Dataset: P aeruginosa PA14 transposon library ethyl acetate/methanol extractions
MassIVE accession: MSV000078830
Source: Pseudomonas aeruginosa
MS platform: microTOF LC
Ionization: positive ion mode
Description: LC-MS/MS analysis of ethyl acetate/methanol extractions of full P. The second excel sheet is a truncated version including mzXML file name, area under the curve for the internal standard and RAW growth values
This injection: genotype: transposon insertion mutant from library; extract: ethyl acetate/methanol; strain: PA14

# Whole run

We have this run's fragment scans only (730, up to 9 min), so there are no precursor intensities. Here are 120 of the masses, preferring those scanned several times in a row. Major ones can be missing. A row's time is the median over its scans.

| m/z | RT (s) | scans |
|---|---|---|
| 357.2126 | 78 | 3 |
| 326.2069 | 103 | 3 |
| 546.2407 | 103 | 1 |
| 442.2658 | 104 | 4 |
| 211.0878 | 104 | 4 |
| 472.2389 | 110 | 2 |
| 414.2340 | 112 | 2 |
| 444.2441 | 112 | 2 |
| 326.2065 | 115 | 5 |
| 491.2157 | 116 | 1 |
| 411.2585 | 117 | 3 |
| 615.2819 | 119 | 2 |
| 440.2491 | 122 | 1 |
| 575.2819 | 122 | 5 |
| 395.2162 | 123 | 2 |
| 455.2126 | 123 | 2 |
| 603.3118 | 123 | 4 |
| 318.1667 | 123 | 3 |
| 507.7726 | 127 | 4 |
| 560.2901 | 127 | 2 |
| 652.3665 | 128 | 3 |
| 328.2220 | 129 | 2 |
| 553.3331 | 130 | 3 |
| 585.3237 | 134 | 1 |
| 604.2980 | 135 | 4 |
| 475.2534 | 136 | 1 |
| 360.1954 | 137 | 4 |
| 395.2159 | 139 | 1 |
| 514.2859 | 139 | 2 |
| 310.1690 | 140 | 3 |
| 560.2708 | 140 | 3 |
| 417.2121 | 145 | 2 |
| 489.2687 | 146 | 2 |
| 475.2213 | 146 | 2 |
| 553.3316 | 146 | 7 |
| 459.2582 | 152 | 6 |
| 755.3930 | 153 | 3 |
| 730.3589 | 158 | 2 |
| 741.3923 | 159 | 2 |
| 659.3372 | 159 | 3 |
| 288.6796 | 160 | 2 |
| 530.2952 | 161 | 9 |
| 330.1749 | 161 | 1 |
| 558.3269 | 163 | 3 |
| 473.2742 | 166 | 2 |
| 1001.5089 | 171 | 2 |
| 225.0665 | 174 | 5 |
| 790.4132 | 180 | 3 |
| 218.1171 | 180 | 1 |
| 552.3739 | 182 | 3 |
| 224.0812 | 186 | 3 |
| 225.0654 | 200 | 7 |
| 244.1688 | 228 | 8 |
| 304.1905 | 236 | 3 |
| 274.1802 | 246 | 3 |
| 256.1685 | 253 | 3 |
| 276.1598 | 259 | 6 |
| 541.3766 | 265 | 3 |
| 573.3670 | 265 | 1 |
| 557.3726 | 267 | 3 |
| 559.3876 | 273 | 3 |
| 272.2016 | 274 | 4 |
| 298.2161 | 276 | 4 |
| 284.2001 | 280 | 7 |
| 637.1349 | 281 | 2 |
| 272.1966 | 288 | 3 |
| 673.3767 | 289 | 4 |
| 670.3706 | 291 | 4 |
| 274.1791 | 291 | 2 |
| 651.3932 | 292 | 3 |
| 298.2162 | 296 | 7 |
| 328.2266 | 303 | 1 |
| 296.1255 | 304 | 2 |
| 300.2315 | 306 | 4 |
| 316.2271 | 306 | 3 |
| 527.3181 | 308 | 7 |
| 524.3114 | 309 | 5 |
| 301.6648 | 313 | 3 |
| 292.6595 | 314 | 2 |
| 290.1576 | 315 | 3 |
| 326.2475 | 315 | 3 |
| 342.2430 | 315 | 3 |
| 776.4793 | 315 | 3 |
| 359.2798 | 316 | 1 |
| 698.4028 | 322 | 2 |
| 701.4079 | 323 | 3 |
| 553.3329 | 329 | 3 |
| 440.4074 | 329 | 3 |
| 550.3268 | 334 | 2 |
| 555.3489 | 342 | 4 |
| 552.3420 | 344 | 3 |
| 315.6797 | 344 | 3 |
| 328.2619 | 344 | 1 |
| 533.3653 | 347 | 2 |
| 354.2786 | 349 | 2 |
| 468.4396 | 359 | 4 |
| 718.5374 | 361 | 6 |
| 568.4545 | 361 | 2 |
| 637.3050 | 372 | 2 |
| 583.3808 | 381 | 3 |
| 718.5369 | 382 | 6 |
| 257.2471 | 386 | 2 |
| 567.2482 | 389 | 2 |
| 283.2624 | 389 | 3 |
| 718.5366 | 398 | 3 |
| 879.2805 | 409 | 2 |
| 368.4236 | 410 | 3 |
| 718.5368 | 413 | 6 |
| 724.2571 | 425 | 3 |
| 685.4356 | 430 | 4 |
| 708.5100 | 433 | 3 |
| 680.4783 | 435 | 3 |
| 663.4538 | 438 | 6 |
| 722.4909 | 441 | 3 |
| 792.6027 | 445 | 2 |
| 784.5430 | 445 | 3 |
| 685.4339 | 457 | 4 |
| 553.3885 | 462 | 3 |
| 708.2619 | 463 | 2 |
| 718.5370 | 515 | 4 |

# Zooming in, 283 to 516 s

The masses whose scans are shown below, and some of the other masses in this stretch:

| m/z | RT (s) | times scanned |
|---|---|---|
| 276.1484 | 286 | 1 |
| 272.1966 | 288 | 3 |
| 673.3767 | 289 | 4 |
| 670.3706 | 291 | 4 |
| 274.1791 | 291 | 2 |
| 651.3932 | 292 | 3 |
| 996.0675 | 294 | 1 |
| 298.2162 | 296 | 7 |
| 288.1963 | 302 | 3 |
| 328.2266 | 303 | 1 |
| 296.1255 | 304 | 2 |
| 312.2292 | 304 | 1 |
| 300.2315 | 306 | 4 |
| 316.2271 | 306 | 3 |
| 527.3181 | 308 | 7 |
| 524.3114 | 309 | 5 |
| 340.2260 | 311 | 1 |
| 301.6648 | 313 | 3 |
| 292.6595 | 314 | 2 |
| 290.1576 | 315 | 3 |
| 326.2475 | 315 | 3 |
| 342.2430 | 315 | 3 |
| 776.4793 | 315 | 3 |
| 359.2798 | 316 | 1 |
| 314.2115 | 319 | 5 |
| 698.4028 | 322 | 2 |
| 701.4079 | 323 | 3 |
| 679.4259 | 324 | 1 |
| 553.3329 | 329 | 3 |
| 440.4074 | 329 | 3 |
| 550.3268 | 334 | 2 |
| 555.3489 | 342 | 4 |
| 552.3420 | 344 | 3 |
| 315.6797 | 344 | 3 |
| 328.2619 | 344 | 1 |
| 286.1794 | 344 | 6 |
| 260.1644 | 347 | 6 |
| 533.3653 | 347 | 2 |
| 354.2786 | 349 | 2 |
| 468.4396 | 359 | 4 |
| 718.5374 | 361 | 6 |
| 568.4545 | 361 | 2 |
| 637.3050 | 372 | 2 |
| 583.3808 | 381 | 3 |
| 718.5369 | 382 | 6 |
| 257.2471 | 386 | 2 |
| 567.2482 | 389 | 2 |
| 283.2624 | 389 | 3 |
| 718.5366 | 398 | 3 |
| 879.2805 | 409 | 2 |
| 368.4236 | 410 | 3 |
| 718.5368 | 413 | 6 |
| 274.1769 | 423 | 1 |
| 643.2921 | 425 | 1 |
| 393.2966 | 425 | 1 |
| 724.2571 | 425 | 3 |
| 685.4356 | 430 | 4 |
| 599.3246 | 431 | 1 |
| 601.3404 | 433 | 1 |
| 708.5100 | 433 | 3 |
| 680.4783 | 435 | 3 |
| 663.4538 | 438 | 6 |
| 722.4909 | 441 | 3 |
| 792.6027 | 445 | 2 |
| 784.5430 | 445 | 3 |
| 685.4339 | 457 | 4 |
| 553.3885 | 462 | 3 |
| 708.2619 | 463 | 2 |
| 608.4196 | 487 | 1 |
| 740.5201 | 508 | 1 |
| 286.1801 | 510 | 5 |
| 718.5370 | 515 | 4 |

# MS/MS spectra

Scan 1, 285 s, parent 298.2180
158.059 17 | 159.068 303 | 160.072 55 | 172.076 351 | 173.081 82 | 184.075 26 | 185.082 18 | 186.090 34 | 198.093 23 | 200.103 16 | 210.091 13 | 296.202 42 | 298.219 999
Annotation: [M+H]+ of C20H27NO; a weak lead is CCCCCCCCC=CCc1cc(=O)c2ccccc2[nH]1 or something close to it. (p = 0.53).
Peak formulas, by exact mass:
  m/z 158.059 C10H8NO+
  m/z 172.076 C11H10NO+
  m/z 184.075 C12H10NO+
  m/z 186.090 C12H12NO+
  m/z 198.093 C13H12NO+
  m/z 298.219 precursor

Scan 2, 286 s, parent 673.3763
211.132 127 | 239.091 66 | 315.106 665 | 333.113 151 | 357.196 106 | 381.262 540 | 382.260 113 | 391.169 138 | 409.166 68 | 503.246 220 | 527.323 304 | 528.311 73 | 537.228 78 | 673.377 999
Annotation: Tentative composition C32H58NaO13+. (p = 0.72).
Chance of each structure for C32H58O13 [M+Na]+:
  0.38 Rha-Rha-C10-C10, CCCCCCCC(CC(=O)O)OC(=O)CC(CCCCCCC)OC1OC(C)C(O)C(O)C1OC1OC(C)C(O)C(O)C1O
  0.08 CCCCCCCC(CC(=O)O)OC(=O)CC(CCCCCCC)OC1OC(C)C(O)C(OC2OC(C)C(O)C(O)C2O)C1O
  0.07 CCCCCC(C)C(CC(=O)O)OC(=O)CC(OC1OC(C)C(O)C(O)C1OC1OC(C)C(O)C(O)C1O)C(C)CCCCC
  0.47 something else

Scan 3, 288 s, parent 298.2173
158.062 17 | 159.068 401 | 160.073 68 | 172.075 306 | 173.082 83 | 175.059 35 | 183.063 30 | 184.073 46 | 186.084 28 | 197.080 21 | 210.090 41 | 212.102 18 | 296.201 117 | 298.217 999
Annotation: [M+H]+ of C20H27NO; a weak lead is CCCCCCCCC=CCc1cc(=O)c2ccccc2[nH]1 or something close to it. (p = 0.64).
Peak formulas, by exact mass:
  m/z 172.075 C11H10NO+
  m/z 298.217 precursor
Chance of each structure for C20H27NO [M+H]+:
  0.50 CCCCCCCCC=CCc1cc(=O)c2ccccc2[nH]1
  0.06 2-[(E)-dec-1-enyl]-1-methylquinolin-4-one, CCCCCCCCC=Cc1cc(=O)c2ccccc2n1C
  0.04 2-octyl-1-prop-1-enylquinolin-4-one, CC=Cn1c(CCCCCCCC)cc(=O)c2ccccc21
  0.40 something else

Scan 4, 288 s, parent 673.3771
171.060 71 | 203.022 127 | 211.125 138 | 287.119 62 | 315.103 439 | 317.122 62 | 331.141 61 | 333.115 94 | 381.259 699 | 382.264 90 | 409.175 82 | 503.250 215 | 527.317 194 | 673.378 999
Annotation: [M+Na]+ of C32H58O13; a weak lead is Rha-Rha-C10-C10, CCCCCCCC(CC(=O)O)OC(=O)CC(CCCCCCC)OC1OC(C)C(O)C(O)C1OC1OC(C)C(O)C(O)C1O or something close to it. (p = 0.61).
Peak formulas, by exact mass:
  m/z 331.141 C15H23O8+
  m/z 527.317 C26H48NaO9+
  m/z 673.378 precursor

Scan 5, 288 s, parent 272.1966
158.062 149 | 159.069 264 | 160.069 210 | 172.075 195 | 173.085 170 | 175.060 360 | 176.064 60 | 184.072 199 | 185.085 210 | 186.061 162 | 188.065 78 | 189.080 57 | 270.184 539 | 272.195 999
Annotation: Reads as magnesium adduct ion (MgC13H27N3Na+). This scan alone may not settle the call. (p = 0.62)

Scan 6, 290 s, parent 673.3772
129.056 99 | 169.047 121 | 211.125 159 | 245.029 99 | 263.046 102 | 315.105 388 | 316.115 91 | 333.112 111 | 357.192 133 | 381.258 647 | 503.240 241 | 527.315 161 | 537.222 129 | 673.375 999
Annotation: [M+Na]+ of C32H58O13; a weak lead is Rha-Rha-C10-C10, CCCCCCCC(CC(=O)O)OC(=O)CC(CCCCCCC)OC1OC(C)C(O)C(O)C1OC1OC(C)C(O)C(O)C1O or something close to it. (p = 0.61). Class: Fatty Acyls.
Peak formulas, by exact mass:
  m/z 129.056 C6H9O3+
  m/z 169.047 C6H10NaO4+
  m/z 381.258 C20H38NaO5+
  m/z 527.315 C26H48NaO9+
  m/z 673.375 precursor

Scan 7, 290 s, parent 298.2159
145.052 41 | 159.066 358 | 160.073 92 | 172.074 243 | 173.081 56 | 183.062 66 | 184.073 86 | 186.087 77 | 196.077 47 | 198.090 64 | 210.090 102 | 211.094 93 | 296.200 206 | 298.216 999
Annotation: Tentative composition C20H28NO+. This scan alone may not settle the call.

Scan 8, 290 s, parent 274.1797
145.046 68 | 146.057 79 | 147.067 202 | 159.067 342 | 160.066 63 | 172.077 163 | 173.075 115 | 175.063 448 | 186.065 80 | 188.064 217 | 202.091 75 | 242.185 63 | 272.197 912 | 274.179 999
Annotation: Tentative composition C17H24NO2+. This scan alone may not settle the call.

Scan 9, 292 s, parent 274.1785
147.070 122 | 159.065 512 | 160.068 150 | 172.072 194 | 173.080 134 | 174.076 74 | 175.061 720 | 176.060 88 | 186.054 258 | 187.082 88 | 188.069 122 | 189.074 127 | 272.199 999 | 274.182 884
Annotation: Tentative composition C17H24NO2+. This scan alone may not settle the call. Some main peaks are unassigned, so the spectrum may be mixed.

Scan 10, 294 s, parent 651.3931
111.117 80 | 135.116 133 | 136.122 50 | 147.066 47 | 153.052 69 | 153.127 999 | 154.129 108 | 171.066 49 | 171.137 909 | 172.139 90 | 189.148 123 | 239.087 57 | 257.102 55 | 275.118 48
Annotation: Appears at about the same time as scan 4, and together they fit one molecule, C32H58O13, as [M+Na]+ there and [M+H]+ here. [M+H]+ of C32H58O13; a weak lead is Rha-Rha-C10-C10, CCCCCCCC(CC(=O)O)OC(=O)CC(CCCCCCC)OC1OC(C)C(O)C(O)C1OC1OC(C)C(O)C(O)C1O or something close to it. (p = 0.61).
Peak formulas, by exact mass:
  m/z 111.117 C8H15+
  m/z 135.116 C10H15+
  m/z 147.066 C6H11O4+
  m/z 153.127 C10H17O+
  m/z 171.066 C8H11O4+
  m/z 171.137 C10H19O2+
  m/z 189.148 C10H21O3+
  m/z 239.087 C19H11+
  m/z 257.102 C12H17O6+

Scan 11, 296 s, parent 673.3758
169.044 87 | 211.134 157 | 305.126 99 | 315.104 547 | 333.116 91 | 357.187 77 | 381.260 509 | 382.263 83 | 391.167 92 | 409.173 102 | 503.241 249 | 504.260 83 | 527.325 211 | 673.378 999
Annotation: [M+Na]+ of C32H58O13; a weak lead is Rha-Rha-C10-C10, CCCCCCCC(CC(=O)O)OC(=O)CC(CCCCCCC)OC1OC(C)C(O)C(O)C1OC1OC(C)C(O)C(O)C1O or something close to it. (p = 0.62).
Peak formulas, by exact mass:
  m/z 211.134 C12H19O3+
  m/z 409.173 C17H29O11+
  m/z 503.241 C22H40NaO11+
  m/z 673.378 precursor

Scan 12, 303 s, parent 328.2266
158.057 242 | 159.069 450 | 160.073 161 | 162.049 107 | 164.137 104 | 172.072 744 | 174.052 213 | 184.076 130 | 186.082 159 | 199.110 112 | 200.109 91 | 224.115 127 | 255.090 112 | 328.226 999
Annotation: The ion is C21H30NO2+. Some main peaks are unassigned, so the spectrum may be mixed.

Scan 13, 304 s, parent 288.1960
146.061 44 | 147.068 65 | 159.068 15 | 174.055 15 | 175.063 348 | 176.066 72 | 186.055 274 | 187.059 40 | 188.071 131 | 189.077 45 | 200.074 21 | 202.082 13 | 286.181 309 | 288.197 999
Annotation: The ion is C18H26NO2+.

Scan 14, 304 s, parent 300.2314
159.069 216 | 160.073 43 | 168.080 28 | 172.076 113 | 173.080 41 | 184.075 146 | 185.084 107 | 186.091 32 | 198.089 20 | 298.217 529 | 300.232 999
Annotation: The ion is C20H30NO+.

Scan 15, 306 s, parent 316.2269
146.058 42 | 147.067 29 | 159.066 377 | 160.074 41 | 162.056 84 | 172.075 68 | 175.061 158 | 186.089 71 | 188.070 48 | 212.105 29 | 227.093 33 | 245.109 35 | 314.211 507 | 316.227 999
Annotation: C20H30NO2+; most likely C20H29NO2 as [M+H]+. No structure assigned. (p = 0.96). Class: Quinolines and derivatives.
Peak formulas, by exact mass:
  m/z 160.074 C10H10NO+
  m/z 162.056 C9H8NO2+
  m/z 172.075 C11H10NO+
  m/z 188.070 C11H10NO2+
  m/z 316.227 precursor
Chance of each structure for C20H29NO2 [M+H]+:
  0.50 1-hydroxy-2-undecylquinolin-4-one, CCCCCCCCCCCc1cc(=O)c2ccccc2n1O
  0.07 3-hydroxy-2-undecyl-1H-quinolin-4-one, CCCCCCCCCCCc1[nH]c2ccccc2c(=O)c1O
  0.04 2-decyl-1-hydroxy-3-methylquinolin-4-one, CCCCCCCCCCc1c(C)c(=O)c2ccccc2n1O
  0.39 something else

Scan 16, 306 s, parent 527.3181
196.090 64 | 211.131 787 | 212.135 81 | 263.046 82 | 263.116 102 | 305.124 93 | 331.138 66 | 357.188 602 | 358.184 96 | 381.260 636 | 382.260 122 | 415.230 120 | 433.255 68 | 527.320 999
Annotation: [M+Na]+ of C26H48O9; a weak lead is Rha-C10-C10, CCCCCCCC(CC(=O)O)OC(=O)CC(CCCCCCC)OC1OC(C)C(O)C(O)C1O or something close to it. (p = 0.60).
Peak formulas, by exact mass:
  m/z 263.116 C11H19O7+
  m/z 381.260 C20H38NaO5+
  m/z 527.320 precursor

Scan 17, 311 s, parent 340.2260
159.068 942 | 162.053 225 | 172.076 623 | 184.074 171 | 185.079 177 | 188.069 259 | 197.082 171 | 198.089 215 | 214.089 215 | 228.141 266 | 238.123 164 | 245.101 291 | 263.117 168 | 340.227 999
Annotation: The ion is C22H30NO2+. (p = 0.94).
Peak formulas, by exact mass:
  m/z 162.053 C9H8NO2+
  m/z 172.076 C11H10NO+
  m/z 188.069 C11H10NO2+
  m/z 198.089 C13H12NO+
  m/z 228.141 C15H18NO+
  m/z 238.123 C16H16NO+
  m/z 340.227 precursor

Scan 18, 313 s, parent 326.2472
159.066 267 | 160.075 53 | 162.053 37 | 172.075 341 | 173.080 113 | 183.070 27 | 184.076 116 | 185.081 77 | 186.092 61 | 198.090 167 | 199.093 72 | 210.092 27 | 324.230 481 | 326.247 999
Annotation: C22H32NO+; most likely C22H31NO as [M+H]+. No structure assigned.

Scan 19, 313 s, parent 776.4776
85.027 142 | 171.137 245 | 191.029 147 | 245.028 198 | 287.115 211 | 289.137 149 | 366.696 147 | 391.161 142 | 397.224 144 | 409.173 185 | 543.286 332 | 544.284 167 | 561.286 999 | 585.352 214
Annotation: Tentative composition C39H70NO14+. (p = 0.58).
Peak formulas, by exact mass:
  m/z 85.027 C4H5O2+
  m/z 171.137 C10H19O2+
  m/z 245.028 C9H9O8+
  m/z 391.161 C17H27O10+
  m/z 397.224 C21H33O7+
  m/z 409.173 C17H29O11+
  m/z 561.286 C27H45O12+
  m/z 585.352 C27H53O13+

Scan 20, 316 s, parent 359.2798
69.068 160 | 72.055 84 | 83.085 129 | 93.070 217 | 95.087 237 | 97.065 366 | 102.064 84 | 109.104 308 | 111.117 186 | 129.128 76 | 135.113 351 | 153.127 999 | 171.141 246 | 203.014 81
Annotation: Tentative composition C20H39O5+. (p = 0.83).
Peak formulas, by exact mass:
  m/z 69.068 C5H9+
  m/z 83.085 C6H11+
  m/z 93.070 C7H9+
  m/z 95.087 C7H11+
  m/z 97.065 C6H9O+
  m/z 111.117 C8H15+
  m/z 129.128 C8H17O+
  m/z 153.127 C10H17O+
Chance of each structure for C20H38O5 [M+H]+:
  0.06 3-(10-hydroxydecanoyloxy)decanoic acid, CCCCCCCC(CC(=O)O)OC(=O)CCCCCCCCCO
  0.04 10-(10-hydroxydecanoyloxy)decanoic acid, O=C(O)CCCCCCCCCOC(=O)CCCCCCCCCO (in silico)
  0.90 something else

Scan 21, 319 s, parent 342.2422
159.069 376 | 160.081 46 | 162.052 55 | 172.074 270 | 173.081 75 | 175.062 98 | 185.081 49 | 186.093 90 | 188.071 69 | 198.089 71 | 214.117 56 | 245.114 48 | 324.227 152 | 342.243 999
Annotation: C22H32NO2+; most likely C22H31NO2 as [M+H]+. No structure assigned. (p = 0.94). Class: Quinolines and derivatives.
Peak formulas, by exact mass:
  m/z 172.074 C11H10NO+
  m/z 186.093 C12H12NO+
  m/z 188.071 C11H10NO2+
  m/z 342.243 precursor

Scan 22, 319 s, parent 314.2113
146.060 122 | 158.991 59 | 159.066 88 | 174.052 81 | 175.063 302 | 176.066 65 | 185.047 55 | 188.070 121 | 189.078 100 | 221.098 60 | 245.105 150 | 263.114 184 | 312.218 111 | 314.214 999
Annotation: C20H28NO2+; most likely C20H27NO2 as [M+H]+. No structure assigned.

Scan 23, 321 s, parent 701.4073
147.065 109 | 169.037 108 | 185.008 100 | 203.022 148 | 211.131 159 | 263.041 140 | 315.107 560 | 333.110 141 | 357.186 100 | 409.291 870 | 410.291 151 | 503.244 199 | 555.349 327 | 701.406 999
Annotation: Tentative composition C34H62NaO13+. (p = 0.57).
Peak formulas, by exact mass:
  m/z 147.065 C6H11O4+
  m/z 185.008 C7H5O6+
  m/z 263.041 C9H11O9+
  m/z 555.349 C28H52NaO9+
  m/z 701.406 precursor

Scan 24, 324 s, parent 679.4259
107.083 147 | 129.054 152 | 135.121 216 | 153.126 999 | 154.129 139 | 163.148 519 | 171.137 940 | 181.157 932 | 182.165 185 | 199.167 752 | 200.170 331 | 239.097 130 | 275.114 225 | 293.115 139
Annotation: [M+H]+ of C34H62O13; a weak lead is CCCCCCCCCC(CC(=O)OC(CCCCCCC)CC(=O)O)OC1OC(C)C(O)C(O)C1OC1OC(C)C(O)C(O)C1O or something close to it. (p = 0.51).
Peak formulas, by exact mass:
  m/z 129.054 C6H9O3+
  m/z 153.126 C10H17O+
  m/z 163.148 C12H19+
  m/z 171.137 C10H19O2+
  m/z 181.157 C12H21O+
  m/z 199.167 C12H23O2+
  m/z 275.114 C12H19O7+
  m/z 293.115 C19H17O3+
Chance of each structure for C34H62O13 [M+H]+:
  0.17 CCCCCCCCCC(CC(=O)OC(CCCCCCC)CC(=O)O)OC1OC(C)C(O)C(O)C1OC1OC(C)C(O)C(O)C1O
  0.14 CCCCCCCCCC(CC(=O)O)OC(=O)CC(CCCCCCC)OC1OC(C)C(O)C(O)C1OC1OC(C)C(O)C(O)C1O
  0.69 something else

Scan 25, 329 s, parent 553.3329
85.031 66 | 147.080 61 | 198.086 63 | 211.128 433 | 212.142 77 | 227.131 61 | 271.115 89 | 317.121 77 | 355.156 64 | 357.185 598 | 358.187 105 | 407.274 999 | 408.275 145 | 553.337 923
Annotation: C28H50NaO9+; most likely C28H50O9 as [M+Na]+. No structure assigned. (p = 0.87). Class: Fatty Acyls. This scan alone may not settle the call.
Peak formulas, by exact mass:
  m/z 147.080 C10H11O+
  m/z 357.185 C16H30NaO7+
  m/z 407.274 C22H40NaO5+
  m/z 553.337 precursor
Chance of each structure for C28H50O9 [M+Na]+:
  0.16 CCCCCCC=CCC(CC(=O)OC(CCCCCCC)CC(=O)O)OC1OC(C)C(O)C(O)C1O
  0.05 CCCCCCCC=CC(CC(=O)O)OC(=O)CC(CCCCCCC)OC1OC(C)C(O)C(O)C1O (in silico)
  0.79 something else

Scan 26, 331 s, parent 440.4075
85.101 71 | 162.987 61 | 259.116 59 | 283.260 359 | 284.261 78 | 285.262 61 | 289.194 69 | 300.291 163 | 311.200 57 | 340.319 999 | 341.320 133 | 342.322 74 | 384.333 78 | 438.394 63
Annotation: C27H54NO3+; most likely C27H53NO3 as [M+H]+. No structure assigned. (p = 0.92). Class: Fatty Acyls.
Peak formulas, by exact mass:
  m/z 85.101 C6H13+
  m/z 283.260 C18H35O2+
  m/z 300.291 C18H38NO2+
  m/z 340.319 C21H42NO2+
Chance of each structure for C27H53NO3 [M+H]+:
  0.21 CCCCCCCCCCCCCCCC(=O)OCCN1C(C)(C)CC(O)CC1(C)C (in silico)
  0.79 something else

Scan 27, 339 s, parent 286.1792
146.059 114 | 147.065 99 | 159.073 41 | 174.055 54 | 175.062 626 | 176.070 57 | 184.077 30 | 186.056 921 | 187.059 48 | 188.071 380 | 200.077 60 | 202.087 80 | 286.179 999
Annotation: C18H24NO2+; most likely C18H23NO2 as [M+H]+. No structure assigned. (p = 0.94).
Peak formulas, by exact mass:
  m/z 146.059 C9H8NO+
  m/z 174.055 C10H8NO2+
  m/z 176.070 C10H10NO2+
  m/z 186.056 C11H8NO2+
  m/z 188.071 C11H10NO2+
  m/z 202.087 C12H12NO2+
  m/z 286.179 precursor

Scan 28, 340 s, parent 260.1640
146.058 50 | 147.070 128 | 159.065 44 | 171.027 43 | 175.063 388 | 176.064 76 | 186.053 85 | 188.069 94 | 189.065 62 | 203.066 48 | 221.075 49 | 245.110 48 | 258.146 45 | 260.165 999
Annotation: [M+H]+ of C16H21NO2; a weak lead is 2-heptyl-3-hydroxy-4(1H)-Quinolone, CCCCCCCc1nc2ccccc2c(O)c1O or something close to it.

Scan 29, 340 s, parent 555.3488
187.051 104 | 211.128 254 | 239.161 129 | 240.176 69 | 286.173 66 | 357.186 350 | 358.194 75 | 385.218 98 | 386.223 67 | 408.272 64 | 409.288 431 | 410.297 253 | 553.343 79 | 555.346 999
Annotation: Tentative composition C28H52NaO9+. This scan alone may not settle the call. (p = 0.68).
Peak formulas, by exact mass:
  m/z 239.161 C12H24NaO3+
  m/z 357.186 C16H30NaO7+
  m/z 409.288 C22H42NaO5+
Chance of each structure for C28H52O9 [M+Na]+:
  0.26 CCCCCCCCCC(CC(=O)O)OC(=O)CC(CCCCCCC)OC1OC(C)C(O)C(O)C1O
  0.09 CCCCCCCCCC(CC(=O)OC(CCCCCCC)CC(=O)O)OC1OC(C)C(O)C(O)C1O
  0.65 something else

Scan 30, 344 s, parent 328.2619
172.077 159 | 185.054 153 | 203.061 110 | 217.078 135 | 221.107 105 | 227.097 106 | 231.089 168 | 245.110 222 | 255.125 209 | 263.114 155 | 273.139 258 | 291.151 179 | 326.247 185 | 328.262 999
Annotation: Tentative composition C22H34NO+. This scan alone may not settle the call. Some main peaks are unassigned, so the spectrum may be mixed.

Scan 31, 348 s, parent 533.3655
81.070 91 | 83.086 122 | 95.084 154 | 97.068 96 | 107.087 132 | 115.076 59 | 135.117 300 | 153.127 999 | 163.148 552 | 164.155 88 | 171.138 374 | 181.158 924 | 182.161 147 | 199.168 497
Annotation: [M+H]+ of C28H52O9; a weak lead is CCCCCCCCCC(CC(=O)OC(CCCCCCC)CC(=O)O)OC1OC(C)C(O)C(O)C1O or something close to it. (p = 0.52).
Peak formulas, by exact mass:
  m/z 81.070 C6H9+
  m/z 83.086 C6H11+
  m/z 95.084 C7H11+
  m/z 107.087 C8H11+
  m/z 115.076 C6H11O2+
  m/z 135.117 C10H15+
  m/z 153.127 C10H17O+
  m/z 163.148 C12H19+
  m/z 171.138 C10H19O2+
  m/z 181.158 C12H21O+
  m/z 199.168 C12H23O2+
Chance of each structure for C28H52O9 [M+H]+:
  0.26 CCCCCCCCCC(CC(=O)OC(CCCCCCC)CC(=O)O)OC1OC(C)C(O)C(O)C1O
  0.18 CCCCCCCCCC(CC(=O)O)OC(=O)CC(CCCCCCC)OC1OC(C)C(O)C(O)C1O
  0.56 something else

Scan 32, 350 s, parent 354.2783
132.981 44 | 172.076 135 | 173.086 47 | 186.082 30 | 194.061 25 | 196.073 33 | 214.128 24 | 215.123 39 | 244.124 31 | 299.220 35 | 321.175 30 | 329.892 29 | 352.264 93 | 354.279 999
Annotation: Tentative composition C24H36NO+. This scan alone may not settle the call.

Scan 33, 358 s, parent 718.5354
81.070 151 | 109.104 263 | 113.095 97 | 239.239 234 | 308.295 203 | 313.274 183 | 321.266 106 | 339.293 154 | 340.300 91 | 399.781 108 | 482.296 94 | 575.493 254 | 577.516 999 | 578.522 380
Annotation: C39H77NO8P+; most likely C39H76NO8P as [M+H]+. No structure assigned. (p = 0.97). Class: Glycerophospholipids.
Peak formulas, by exact mass:
  m/z 81.070 C6H9+
  m/z 113.095 C7H13O+
  m/z 239.239 C16H31O+
  m/z 308.295 C20H38NO+
  m/z 313.274 C19H37O3+
  m/z 340.300 C24H38N+
  m/z 577.516 C37H69O4+

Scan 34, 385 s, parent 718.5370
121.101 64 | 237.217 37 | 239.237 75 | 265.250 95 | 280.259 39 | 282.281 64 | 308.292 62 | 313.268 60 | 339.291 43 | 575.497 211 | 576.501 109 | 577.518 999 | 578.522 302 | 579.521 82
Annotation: C39H77NO8P+; most likely C39H76NO8P as [M+H]+. No structure assigned. (p = 0.95).
Peak formulas, by exact mass:
  m/z 121.101 C9H13+
  m/z 239.237 C16H31O+
  m/z 265.250 C18H33O+
  m/z 282.281 C18H36NO+
  m/z 308.292 C20H38NO+
  m/z 339.291 C21H39O3+
  m/z 576.501 C36H66NO4+
  m/z 577.518 C37H69O4+

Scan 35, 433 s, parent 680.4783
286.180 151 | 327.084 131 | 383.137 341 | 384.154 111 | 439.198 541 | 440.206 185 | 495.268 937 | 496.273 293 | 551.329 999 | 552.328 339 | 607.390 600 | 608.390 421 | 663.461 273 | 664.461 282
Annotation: The ion is C42H67NO4P+. (p = 0.94).
Peak formulas, by exact mass:
  m/z 383.137 C22H24O4P+
  m/z 439.198 C26H32O4P+
  m/z 495.268 C30H40O4P+
  m/z 551.329 C34H48O4P+
  m/z 552.328 C33H47NO4P+
  m/z 607.390 C38H56O4P+
  m/z 608.390 C37H55NO4P+
  m/z 663.461 C42H64O4P+

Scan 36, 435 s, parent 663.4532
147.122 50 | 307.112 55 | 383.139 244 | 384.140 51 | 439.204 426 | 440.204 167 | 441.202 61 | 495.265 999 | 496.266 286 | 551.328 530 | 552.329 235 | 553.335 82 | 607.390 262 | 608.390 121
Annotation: [M+H]+ of C42H63O4P, probably Tris(2,4-di-tert-butylphenyl)phosphate, CC(C)(C)c1ccc(OP(=O)(Oc2ccc(C(C)(C)C)cc2C(C)(C)C)Oc2ccc(C(C)(C)C)cc2C(C)(C)C)c(C(C)(C)C)c1. (p = 0.84).
Peak formulas, by exact mass:
  m/z 383.139 C22H24O4P+
  m/z 439.204 C26H32O4P+
  m/z 495.265 C30H40O4P+
  m/z 551.328 C34H48O4P+
  m/z 607.390 C38H56O4P+
Chance of each structure for C42H63O4P [M+H]+:
  0.84 Tris(2,4-di-tert-butylphenyl)phosphate, CC(C)(C)c1ccc(OP(=O)(Oc2ccc(C(C)(C)C)cc2C(C)(C)C)Oc2ccc(C(C)(C)C)cc2C(C)(C)C)c(C(C)(C)C)c1
  0.16 something else

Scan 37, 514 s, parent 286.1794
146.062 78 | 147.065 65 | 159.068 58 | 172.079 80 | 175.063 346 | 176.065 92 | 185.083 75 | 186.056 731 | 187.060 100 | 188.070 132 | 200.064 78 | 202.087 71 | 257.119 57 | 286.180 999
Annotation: C18H24NO2+; most likely C18H23NO2 as [M+H]+. No structure assigned. (p = 0.91).
Peak formulas, by exact mass:
  m/z 146.062 C9H8NO+
  m/z 186.056 C11H8NO2+
  m/z 188.070 C11H10NO2+
  m/z 202.087 C12H12NO2+
  m/z 286.180 precursor
Chance of each structure for C18H23NO2 [M+H]+:
  0.31 1-hydroxy-2-(non-1-en-1-yl)quinolin-4-one, CCCCCCCC=Cc1cc(=O)c2ccccc2n1O
  0.12 CCCCCCCC=Cc1[nH]c2ccccc2c(=O)c1O (in silico)
  0.57 something else

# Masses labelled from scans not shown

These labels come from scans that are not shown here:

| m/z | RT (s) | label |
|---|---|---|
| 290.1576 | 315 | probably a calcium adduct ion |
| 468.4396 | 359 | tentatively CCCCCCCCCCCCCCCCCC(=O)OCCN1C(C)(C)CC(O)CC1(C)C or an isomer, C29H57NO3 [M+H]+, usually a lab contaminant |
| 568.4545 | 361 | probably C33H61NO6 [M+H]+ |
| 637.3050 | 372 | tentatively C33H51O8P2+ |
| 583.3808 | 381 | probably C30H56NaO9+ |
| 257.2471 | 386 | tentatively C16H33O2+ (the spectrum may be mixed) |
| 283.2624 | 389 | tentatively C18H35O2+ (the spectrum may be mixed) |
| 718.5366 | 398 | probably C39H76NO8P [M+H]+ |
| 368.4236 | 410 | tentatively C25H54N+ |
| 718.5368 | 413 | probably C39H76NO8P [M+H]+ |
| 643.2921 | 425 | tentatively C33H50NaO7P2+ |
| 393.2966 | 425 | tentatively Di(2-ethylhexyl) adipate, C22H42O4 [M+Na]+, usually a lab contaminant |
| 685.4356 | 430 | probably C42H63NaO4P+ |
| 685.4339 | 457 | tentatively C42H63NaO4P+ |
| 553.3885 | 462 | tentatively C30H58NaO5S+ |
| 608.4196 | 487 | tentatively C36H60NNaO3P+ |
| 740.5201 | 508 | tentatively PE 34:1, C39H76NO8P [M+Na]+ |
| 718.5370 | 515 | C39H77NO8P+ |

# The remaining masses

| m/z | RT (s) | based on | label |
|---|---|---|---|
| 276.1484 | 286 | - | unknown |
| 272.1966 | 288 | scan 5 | probably a magnesium adduct ion |
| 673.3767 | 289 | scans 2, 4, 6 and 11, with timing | probably [M+Na]+ of the molecule that gives 651.3932 (tentatively Rha-Rha-C10-C10 or an isomer) |
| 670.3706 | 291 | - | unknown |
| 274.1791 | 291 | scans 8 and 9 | tentatively C17H24NO2+ |
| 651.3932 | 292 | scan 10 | tentatively Rha-Rha-C10-C10 or an isomer, C32H58O13 [M+H]+ |
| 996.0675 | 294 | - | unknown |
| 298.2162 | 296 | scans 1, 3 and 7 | tentatively CCCCCCCCC=CCc1cc(=O)c2ccccc2[nH]1 or an isomer, C20H27NO [M+H]+ |
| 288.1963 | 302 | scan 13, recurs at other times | probably C18H26NO2+ (perhaps background, or a peak's tail) |
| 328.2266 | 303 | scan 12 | probably C21H30NO2+ (the spectrum may be mixed) |
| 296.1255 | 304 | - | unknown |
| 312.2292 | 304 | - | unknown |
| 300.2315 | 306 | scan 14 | probably C20H30NO+ |
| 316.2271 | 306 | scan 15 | probably C20H29NO2 [M+H]+ |
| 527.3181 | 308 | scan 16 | tentatively Rha-C10-C10 or an isomer, C26H48O9 [M+Na]+ |
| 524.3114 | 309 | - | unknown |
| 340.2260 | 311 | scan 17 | C22H30NO2+ |
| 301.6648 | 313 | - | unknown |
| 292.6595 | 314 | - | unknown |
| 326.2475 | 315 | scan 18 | probably C22H31NO [M+H]+ |
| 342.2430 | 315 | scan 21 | probably C22H31NO2 [M+H]+ |
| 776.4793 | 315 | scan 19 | tentatively C39H70NO14+ |
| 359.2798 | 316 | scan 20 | tentatively C20H39O5+ |
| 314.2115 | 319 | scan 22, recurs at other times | probably C20H27NO2 [M+H]+ (perhaps background, or a peak's tail) |
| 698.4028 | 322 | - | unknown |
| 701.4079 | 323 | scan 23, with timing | probably [M+Na]+ of the molecule that gives 679.4259 (C34H62O13) |
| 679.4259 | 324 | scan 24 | tentatively CCCCCCCCCC(CC(=O)OC(CCCCCCC)CC(=O)O)OC1OC(C)C(O)C(O)C1OC1OC(C)C(O)C(O)C1O or an isomer, C34H62O13 [M+H]+ |
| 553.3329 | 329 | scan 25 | probably C28H50O9 [M+Na]+ |
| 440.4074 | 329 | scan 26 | probably C27H53NO3 [M+H]+ |
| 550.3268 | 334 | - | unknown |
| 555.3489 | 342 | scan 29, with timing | probably [M+Na]+ of the molecule that gives 533.3653 (C28H52O9) |
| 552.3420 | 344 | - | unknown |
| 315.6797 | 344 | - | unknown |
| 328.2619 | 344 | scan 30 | tentatively C22H34NO+ (the spectrum may be mixed) |
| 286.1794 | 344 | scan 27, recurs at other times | probably C18H23NO2 [M+H]+ (perhaps background, or a peak's tail) |
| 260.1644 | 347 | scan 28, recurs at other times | tentatively 2-heptyl-3-hydroxy-4(1H)-Quinolone or an isomer, C16H21NO2 [M+H]+ (perhaps background, or a peak's tail) |
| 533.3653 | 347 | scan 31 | tentatively CCCCCCCCCC(CC(=O)OC(CCCCCCC)CC(=O)O)OC1OC(C)C(O)C(O)C1O or an isomer, C28H52O9 [M+H]+ |
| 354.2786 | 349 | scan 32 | tentatively C24H36NO+ |
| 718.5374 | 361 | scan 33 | probably C39H76NO8P [M+H]+ |
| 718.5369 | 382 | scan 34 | probably C39H76NO8P [M+H]+ |
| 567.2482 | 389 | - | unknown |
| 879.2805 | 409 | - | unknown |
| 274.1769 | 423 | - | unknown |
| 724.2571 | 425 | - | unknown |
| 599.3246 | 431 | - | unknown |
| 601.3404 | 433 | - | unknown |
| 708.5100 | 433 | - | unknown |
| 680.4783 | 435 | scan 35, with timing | probably [M+NH4]+ of the molecule that gives 663.4538 (likely Tris(2,4-di-tert-butylphenyl)phosphate), usually a lab contaminant |
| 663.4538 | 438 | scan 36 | likely Tris(2,4-di-tert-butylphenyl)phosphate, C42H63O4P [M+H]+, usually a lab contaminant |
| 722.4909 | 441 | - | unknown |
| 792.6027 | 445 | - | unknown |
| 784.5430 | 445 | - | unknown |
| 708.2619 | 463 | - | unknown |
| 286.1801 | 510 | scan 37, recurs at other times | probably C18H23NO2 [M+H]+ (perhaps background, or a peak's tail) |

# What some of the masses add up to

- At 292 s, 2 masses probably come from one molecule, tentatively Rha-Rha-C10-C10 or an isomer (C32H58O13): 651.3932 [M+H]+ and 673.3767 [M+Na]+.
- At 324 s, 2 masses probably come from one molecule, tentatively CCCCCCCCCC(CC(=O)OC(CCCCCCC)CC(=O)O)OC1OC(C)C(O)C(O)C1OC1OC(C)C(O)C(O)C1O or an isomer (C34H62O13): 679.4259 [M+H]+ and 701.4079 [M+Na]+.
- At 347 s, 2 masses probably come from one molecule, tentatively CCCCCCCCCC(CC(=O)OC(CCCCCCC)CC(=O)O)OC1OC(C)C(O)C(O)C1O or an isomer (C28H52O9): 533.3653 [M+H]+ and 555.3489 [M+Na]+.
- At 438 s, 2 masses probably come from one molecule, likely Tris(2,4-di-tert-butylphenyl)phosphate (C42H63O4P), usually a lab contaminant: 663.4538 [M+H]+ and 680.4783 [M+NH4]+.